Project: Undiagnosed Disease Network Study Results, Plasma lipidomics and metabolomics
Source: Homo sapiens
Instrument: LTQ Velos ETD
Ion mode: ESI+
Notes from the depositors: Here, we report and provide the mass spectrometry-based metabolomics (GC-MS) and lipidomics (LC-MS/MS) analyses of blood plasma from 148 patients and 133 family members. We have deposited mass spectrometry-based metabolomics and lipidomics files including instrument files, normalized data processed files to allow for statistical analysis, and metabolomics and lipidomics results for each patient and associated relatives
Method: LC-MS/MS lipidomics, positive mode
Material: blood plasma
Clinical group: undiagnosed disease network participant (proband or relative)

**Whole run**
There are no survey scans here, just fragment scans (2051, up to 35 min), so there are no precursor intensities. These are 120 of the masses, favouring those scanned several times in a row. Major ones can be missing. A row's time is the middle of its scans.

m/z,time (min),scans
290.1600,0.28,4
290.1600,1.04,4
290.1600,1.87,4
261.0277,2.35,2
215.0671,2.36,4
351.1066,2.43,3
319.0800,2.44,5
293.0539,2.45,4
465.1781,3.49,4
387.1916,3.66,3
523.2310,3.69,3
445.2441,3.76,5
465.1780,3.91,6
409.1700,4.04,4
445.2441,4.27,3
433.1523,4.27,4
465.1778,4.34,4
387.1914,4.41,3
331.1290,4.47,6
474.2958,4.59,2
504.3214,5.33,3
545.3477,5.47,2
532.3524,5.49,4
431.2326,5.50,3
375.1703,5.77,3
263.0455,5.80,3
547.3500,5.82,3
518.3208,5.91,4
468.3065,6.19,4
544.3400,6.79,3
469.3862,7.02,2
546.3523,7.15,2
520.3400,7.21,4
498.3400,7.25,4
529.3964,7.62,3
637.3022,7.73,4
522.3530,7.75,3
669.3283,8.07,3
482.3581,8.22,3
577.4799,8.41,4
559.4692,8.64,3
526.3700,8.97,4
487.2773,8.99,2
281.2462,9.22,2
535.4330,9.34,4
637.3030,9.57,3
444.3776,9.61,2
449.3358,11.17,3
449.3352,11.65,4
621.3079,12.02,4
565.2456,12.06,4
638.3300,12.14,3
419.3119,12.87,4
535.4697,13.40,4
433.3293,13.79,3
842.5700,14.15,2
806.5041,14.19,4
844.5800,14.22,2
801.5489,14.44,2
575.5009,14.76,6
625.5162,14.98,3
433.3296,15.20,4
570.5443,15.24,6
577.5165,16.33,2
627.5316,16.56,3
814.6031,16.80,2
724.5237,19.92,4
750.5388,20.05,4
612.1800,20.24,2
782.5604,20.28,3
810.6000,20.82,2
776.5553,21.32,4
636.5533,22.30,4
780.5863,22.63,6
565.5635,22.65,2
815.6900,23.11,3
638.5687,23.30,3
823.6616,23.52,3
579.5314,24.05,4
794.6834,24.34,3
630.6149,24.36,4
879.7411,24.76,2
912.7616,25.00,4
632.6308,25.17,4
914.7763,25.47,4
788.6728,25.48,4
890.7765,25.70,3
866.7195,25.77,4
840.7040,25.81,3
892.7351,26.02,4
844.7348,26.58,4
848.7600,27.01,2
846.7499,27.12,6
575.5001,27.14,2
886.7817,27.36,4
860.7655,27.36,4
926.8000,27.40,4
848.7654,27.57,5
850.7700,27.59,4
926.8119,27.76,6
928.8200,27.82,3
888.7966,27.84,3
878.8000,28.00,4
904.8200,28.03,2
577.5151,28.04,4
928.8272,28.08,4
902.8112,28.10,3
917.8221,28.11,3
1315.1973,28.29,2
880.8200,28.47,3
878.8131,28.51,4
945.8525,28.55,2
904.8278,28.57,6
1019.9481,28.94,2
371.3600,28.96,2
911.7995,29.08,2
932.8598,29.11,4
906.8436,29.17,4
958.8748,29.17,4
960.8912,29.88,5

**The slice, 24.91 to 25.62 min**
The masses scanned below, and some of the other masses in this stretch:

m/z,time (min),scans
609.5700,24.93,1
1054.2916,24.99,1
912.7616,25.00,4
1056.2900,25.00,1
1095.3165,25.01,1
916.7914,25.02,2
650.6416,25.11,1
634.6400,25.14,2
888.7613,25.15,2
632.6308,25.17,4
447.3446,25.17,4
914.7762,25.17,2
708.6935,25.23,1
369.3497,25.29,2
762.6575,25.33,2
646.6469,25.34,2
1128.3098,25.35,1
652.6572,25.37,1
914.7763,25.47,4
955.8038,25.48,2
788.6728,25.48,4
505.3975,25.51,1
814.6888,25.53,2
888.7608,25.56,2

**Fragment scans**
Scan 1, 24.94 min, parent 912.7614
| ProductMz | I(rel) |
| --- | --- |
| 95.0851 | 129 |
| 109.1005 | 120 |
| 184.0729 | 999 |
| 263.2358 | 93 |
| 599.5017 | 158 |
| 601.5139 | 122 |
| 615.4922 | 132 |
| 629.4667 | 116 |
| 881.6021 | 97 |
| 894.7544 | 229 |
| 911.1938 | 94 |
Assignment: Neutral losses: H2O to 894.7544. Low-mass fragments fit 109.1005 C8H13+, 95.0851 C7H11+. Formula: undetermined. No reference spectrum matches.

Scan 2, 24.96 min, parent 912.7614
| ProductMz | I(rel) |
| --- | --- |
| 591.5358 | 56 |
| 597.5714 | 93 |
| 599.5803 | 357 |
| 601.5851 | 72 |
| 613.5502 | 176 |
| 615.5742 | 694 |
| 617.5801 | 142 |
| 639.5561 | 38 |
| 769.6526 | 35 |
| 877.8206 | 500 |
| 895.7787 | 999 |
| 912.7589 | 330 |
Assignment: Tentative composition C57H102NO7+. A better scan would help confirm this.

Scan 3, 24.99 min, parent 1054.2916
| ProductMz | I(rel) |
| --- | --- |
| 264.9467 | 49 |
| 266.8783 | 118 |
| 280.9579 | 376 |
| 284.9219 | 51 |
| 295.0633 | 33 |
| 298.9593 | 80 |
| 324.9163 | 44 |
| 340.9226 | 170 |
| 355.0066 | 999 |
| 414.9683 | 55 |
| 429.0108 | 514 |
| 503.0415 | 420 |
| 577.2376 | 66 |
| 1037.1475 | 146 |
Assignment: Reads as siloxane background ion. A better scan would help confirm this.

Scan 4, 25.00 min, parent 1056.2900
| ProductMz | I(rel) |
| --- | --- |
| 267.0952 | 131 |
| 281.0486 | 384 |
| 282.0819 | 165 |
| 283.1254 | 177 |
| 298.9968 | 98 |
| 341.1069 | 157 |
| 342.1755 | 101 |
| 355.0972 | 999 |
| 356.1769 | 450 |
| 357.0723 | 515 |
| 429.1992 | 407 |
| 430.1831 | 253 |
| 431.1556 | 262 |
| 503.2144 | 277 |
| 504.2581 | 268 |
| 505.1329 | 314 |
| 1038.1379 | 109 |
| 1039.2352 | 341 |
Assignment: Reads as siloxane background ion. A better scan would help confirm this.

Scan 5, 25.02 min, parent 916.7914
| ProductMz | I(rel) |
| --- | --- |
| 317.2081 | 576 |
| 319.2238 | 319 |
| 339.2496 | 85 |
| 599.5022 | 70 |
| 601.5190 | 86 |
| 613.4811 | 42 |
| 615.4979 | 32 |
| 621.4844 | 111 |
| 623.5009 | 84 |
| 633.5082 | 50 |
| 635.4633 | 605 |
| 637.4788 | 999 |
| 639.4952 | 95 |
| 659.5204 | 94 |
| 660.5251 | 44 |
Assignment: Tentative composition C57H106NO7+.

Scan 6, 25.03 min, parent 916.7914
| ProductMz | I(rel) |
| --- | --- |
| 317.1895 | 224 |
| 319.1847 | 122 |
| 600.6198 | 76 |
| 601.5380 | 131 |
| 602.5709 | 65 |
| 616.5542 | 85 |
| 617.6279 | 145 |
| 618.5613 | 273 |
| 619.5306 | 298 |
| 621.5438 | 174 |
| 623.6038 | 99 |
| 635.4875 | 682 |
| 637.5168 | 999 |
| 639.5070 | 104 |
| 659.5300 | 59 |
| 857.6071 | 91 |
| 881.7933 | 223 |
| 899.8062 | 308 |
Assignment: Tentative composition C57H106NO7+.

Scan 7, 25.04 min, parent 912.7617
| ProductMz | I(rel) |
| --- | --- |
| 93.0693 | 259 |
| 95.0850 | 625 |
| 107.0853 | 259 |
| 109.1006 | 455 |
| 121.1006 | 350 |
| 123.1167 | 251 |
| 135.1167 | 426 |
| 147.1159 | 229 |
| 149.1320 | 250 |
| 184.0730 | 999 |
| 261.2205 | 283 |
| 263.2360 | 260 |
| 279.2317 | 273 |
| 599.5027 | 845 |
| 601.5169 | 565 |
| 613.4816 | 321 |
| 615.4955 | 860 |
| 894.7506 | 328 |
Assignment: Level 4: C57H102NO7+.
Annotated peaks: 93.0693: C7H9+ | 95.0850: C7H11+ | 107.0853: C8H11+ | 109.1006: C8H13+ | 121.1006: C9H13+ | 123.1167: C9H15+ | 135.1167: C10H15+ | 147.1159: C11H15+ | 149.1320: C11H17+ | 261.2205: C18H29O+ | 263.2360: C18H31O+ | 279.2317: C18H31O2+ | 599.5027: C39H67O4+ | 601.5169: C39H69O4+ | 613.4816: C39H65O5+ | 615.4955: C39H67O5+ | 894.7506: C57H100NO6+

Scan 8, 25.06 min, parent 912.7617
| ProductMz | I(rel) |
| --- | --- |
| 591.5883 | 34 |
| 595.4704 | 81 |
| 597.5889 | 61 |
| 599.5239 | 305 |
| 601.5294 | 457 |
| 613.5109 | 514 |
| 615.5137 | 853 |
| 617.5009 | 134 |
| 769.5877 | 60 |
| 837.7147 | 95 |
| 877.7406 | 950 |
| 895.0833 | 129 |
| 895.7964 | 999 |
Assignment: Tentative composition C57H102NO7+. A better scan would help confirm this.

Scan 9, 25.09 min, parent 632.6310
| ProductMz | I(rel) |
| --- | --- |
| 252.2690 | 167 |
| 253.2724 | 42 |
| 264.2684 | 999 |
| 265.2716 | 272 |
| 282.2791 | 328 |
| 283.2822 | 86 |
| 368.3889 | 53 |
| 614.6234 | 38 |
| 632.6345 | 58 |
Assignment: [M+H-H2O]+ of Cer 18:1;O2/24:0, C42H83NO3 (rule-based lipid annotation). Double-bond positions are not determined.
Annotated peaks: 264.2684: C18H34N+ | 282.2791: C18H36NO+ | 368.3889: C24H50NO+ | 632.6345: C42H82NO2+ precursor

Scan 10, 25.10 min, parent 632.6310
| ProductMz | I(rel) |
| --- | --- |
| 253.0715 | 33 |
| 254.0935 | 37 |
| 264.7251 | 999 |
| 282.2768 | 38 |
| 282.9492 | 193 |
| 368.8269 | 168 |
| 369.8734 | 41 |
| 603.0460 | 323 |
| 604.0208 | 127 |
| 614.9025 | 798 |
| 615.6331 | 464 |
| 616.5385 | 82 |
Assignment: The ion is C42H82NO2+. A better scan would help confirm this. Some main peaks are unassigned, so the spectrum may be mixed.

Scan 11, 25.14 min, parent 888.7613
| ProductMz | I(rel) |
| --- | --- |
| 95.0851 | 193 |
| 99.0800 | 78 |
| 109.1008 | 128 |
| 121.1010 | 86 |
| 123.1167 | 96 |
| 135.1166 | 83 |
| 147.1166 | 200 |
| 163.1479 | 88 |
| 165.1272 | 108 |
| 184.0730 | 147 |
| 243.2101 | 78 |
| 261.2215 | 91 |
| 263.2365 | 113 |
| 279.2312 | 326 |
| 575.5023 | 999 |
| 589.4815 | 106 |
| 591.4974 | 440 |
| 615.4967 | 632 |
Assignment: Tentative composition C55H102NO7+.
Annotated peaks: 95.0851: C7H11+ | 99.0800: C6H11O+ | 109.1008: C8H13+ | 121.1010: C9H13+ | 123.1167: C9H15+ | 135.1166: C10H15+ | 147.1166: C11H15+ | 163.1479: C12H19+ | 165.1272: C11H17O+ | 243.2101: C18H27+ | 261.2215: C18H29O+ | 263.2365: C18H31O+ | 279.2312: C18H31O2+ | 575.5023: C37H67O4+ | 589.4815: C37H65O5+ | 591.4974: C37H67O5+ | 615.4967: C39H67O5+

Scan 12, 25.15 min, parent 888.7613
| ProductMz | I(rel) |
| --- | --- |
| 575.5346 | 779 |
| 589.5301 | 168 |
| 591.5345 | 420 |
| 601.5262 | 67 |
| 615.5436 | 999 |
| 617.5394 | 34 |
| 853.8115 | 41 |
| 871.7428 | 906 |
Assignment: The ion is C55H102NO7+. A better scan would help confirm this.

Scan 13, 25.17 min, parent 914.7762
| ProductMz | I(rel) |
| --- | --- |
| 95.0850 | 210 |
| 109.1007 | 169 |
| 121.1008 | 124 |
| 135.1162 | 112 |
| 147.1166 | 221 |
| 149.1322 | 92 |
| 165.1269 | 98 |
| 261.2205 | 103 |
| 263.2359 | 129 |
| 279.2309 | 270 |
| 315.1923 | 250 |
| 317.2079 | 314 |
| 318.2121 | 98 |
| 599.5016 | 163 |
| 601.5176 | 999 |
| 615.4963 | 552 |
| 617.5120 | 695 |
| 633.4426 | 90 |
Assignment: Tentative composition C57H104NO7+.
Annotated peaks: 95.0850: C7H11+ | 109.1007: C8H13+ | 121.1008: C9H13+ | 135.1162: C10H15+ | 147.1166: C11H15+ | 149.1322: C11H17+ | 165.1269: C11H17O+ | 261.2205: C18H29O+ | 263.2359: C18H31O+ | 279.2309: C18H31O2+ | 599.5016: C39H67O4+ | 601.5176: C39H69O4+ | 615.4963: C39H67O5+ | 617.5120: C39H69O5+

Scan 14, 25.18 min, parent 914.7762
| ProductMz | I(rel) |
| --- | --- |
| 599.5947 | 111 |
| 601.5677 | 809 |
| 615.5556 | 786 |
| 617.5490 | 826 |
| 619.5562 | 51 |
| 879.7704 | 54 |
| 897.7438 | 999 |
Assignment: Tentative composition C57H104NO7+.

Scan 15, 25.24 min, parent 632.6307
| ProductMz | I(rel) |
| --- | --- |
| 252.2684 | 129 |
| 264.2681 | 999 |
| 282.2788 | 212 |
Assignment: Fragments are those of a ceramide. Mass fits Cer 18:1;O2/24:0, C42H83NO3, as [M+H-H2O]+.
Annotated peaks: 252.2684: C17H34N+ | 264.2681: C18H34N+ | 282.2788: C18H36NO+

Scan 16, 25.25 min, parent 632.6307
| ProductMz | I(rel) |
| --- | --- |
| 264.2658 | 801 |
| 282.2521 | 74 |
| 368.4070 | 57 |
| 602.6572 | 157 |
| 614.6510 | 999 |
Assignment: Tentative composition C42H82NO2+. A better scan would help confirm this. Some main peaks are unassigned, so the spectrum may be mixed.

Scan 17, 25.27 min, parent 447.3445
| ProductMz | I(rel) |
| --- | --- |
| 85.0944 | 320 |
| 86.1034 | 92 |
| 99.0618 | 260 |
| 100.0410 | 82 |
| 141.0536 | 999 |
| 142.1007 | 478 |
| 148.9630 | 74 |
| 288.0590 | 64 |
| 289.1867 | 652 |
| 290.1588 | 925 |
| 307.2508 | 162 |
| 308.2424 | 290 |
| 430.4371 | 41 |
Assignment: Tentative composition C28H47O4+. Some main peaks are unassigned, so the spectrum may be mixed.

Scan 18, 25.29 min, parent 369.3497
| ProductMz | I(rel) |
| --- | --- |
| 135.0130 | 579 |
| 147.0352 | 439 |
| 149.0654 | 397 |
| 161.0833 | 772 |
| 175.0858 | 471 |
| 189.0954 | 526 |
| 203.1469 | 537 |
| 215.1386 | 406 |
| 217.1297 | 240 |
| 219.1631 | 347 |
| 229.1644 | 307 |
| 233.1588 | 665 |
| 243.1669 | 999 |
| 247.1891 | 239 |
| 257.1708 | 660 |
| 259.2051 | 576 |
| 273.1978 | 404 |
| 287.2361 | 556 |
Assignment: Tentative composition C27H45+. A better scan would help confirm this. Some main peaks are unassigned, so the spectrum may be mixed.

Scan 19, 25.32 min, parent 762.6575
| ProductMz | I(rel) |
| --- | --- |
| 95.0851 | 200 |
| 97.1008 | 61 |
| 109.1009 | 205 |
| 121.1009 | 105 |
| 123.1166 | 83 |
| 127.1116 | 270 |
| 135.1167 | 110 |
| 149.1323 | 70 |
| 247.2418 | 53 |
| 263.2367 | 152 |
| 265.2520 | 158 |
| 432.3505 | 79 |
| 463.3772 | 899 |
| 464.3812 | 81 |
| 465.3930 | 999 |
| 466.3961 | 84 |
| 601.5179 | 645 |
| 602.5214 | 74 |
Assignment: Level 3: TG 44:3 | C47H84O6 | [M+NH4]+. Only the total of carbons and double bonds is known.
Annotated peaks: 95.0851: C7H11+ | 97.1008: C7H13+ | 109.1009: C8H13+ | 121.1009: C9H13+ | 123.1166: C9H15+ | 127.1116: C8H15O+ | 135.1167: C10H15+ | 149.1323: C11H17+ | 247.2418: C18H31+ | 263.2367: C18H31O+ | 265.2520: C18H33O+ | 463.3772: C29H51O4+ | 465.3930: C29H53O4+ | 601.5179: C39H69O4+

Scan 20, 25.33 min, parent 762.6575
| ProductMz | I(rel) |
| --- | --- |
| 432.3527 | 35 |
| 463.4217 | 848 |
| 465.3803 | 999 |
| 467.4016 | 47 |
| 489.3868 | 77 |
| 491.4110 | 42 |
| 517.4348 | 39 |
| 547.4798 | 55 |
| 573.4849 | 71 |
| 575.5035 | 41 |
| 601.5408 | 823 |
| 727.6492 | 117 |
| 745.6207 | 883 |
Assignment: Tentative composition C47H88NO6+.

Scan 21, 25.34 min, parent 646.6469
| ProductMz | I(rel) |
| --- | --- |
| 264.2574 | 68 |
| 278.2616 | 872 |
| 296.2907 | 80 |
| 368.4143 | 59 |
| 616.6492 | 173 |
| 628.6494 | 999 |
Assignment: Reads as inorganic or metal-containing ion.

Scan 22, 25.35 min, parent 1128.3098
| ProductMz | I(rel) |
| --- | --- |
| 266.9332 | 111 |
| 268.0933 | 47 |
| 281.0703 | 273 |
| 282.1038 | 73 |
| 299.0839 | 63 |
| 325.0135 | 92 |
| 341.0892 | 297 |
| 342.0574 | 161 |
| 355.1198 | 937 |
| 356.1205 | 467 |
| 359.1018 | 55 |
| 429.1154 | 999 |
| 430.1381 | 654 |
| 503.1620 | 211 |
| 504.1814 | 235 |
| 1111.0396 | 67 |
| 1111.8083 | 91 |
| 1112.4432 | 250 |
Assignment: Reads as siloxane background ion. A better scan would help confirm this.

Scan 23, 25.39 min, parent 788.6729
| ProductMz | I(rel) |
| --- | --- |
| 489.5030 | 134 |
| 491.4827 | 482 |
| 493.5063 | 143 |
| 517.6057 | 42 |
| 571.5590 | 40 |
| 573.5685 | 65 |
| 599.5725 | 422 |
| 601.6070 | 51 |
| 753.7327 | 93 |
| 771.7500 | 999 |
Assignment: The ion is C49H90NO6+. A better scan would help confirm this.

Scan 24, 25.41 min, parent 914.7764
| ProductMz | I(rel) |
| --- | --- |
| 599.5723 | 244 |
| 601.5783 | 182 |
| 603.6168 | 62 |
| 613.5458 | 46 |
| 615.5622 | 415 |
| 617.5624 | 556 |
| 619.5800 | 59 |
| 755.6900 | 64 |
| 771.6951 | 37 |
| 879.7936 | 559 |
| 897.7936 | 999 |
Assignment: Tentative composition C57H104NO7+. A better scan would help confirm this. Some main peaks are unassigned, so the spectrum may be mixed.

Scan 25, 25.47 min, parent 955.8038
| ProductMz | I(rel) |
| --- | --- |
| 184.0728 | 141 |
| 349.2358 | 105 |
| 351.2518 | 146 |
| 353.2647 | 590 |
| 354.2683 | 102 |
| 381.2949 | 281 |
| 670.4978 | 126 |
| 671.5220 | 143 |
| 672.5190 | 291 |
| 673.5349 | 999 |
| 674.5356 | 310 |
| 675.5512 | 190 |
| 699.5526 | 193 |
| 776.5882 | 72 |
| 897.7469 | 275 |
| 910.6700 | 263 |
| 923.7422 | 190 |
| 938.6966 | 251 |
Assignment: Tentative composition C59H107N2O7+. This ion alone may not settle the call.

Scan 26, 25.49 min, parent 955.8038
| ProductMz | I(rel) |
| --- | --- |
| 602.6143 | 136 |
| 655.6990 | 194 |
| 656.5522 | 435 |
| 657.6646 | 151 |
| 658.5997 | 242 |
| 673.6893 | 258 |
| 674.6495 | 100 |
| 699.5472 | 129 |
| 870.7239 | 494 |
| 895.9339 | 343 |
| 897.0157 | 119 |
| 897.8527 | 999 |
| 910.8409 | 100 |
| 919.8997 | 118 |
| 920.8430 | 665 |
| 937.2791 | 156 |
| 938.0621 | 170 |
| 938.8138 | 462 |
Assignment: Tentative composition C59H107N2O7+. This ion alone may not settle the call.

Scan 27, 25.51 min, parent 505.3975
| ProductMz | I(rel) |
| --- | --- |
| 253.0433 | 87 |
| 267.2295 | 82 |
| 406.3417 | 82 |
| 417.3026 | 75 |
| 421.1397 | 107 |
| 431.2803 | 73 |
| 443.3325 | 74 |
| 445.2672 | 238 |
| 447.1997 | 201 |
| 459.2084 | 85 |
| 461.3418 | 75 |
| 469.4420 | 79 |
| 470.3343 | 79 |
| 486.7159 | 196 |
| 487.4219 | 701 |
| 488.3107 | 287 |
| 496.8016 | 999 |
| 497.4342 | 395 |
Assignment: Tentative composition C30H53N2O4+. A better scan would help confirm this. Some main peaks are unassigned, so the spectrum may be mixed.

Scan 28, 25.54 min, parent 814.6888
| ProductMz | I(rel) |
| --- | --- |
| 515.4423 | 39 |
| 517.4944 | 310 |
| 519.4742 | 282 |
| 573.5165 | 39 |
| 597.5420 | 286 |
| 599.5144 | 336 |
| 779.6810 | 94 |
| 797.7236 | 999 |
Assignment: The ion is C51H92NO6+. A better scan would help confirm this.

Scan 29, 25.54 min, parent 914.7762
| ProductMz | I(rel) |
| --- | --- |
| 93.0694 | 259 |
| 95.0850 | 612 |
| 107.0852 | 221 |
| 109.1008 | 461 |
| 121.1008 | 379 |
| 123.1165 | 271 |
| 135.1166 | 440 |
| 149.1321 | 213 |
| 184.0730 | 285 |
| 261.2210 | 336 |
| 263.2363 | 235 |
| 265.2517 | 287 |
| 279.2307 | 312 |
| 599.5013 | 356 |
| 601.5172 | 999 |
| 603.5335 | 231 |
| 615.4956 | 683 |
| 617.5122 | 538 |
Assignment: Tentative composition C57H104NO7+.
Annotated peaks: 93.0694: C7H9+ | 95.0850: C7H11+ | 107.0852: C8H11+ | 109.1008: C8H13+ | 121.1008: C9H13+ | 123.1165: C9H15+ | 135.1166: C10H15+ | 149.1321: C11H17+ | 261.2210: C18H29O+ | 263.2363: C18H31O+ | 265.2517: C18H33O+ | 279.2307: C18H31O2+ | 599.5013: C39H67O4+ | 601.5172: C39H69O4+ | 603.5335: C39H71O4+ | 615.4956: C39H67O5+ | 617.5122: C39H69O5+

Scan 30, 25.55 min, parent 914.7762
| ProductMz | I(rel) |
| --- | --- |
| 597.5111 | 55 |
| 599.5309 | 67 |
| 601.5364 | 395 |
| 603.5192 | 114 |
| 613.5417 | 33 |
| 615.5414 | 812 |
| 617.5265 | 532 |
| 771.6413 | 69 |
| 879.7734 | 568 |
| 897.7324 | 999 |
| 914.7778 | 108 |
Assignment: The ion is C57H104NO7+. A better scan would help confirm this.

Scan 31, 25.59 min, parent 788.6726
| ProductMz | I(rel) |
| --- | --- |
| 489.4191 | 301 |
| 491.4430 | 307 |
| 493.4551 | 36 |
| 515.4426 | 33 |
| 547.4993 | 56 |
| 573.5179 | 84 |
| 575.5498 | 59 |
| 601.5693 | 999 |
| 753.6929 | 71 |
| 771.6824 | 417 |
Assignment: Tentative composition C49H90NO6+.

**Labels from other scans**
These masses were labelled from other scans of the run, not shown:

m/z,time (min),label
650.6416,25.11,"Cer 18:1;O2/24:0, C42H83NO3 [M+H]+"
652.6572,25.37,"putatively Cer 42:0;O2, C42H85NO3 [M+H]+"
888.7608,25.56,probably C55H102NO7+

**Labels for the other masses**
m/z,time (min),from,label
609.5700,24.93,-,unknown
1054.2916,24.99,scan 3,probably a siloxane background ion
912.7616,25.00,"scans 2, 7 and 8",tentatively C57H102NO7+
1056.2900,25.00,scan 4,probably a siloxane background ion
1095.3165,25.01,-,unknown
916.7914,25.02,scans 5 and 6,tentatively C57H106NO7+
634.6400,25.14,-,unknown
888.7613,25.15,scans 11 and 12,tentatively C55H102NO7+
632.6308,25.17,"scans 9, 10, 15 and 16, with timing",probably [M+H-H2O]+ of the molecule that gives 650.6416 (Cer 18:1;O2/24:0)
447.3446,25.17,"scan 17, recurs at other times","tentatively C28H47O4+ (the spectrum may be mixed) (perhaps background, or a peak's tail)"
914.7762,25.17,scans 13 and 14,tentatively C57H104NO7+
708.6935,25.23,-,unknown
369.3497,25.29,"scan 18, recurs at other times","tentatively C27H45+ (the spectrum may be mixed) (perhaps background, or a peak's tail)"
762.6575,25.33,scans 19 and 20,"TG 44:3, C47H84O6 [M+NH4]+"
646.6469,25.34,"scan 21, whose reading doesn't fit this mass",unknown
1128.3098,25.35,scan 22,probably a siloxane background ion
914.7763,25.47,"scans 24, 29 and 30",tentatively C57H104NO7+ (the spectrum may be mixed)
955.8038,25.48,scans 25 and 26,tentatively C59H107N2O7+
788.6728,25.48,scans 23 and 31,probably C49H90NO6+
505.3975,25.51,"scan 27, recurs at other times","tentatively C30H53N2O4+ (the spectrum may be mixed) (perhaps background, or a peak's tail)"
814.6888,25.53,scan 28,probably C51H92NO6+

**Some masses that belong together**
- At 25.11 min, 2 masses probably come from one molecule, Cer 18:1;O2/24:0 (C42H83NO3): 650.6416 [M+H]+ and 632.6308 [M+H-H2O]+.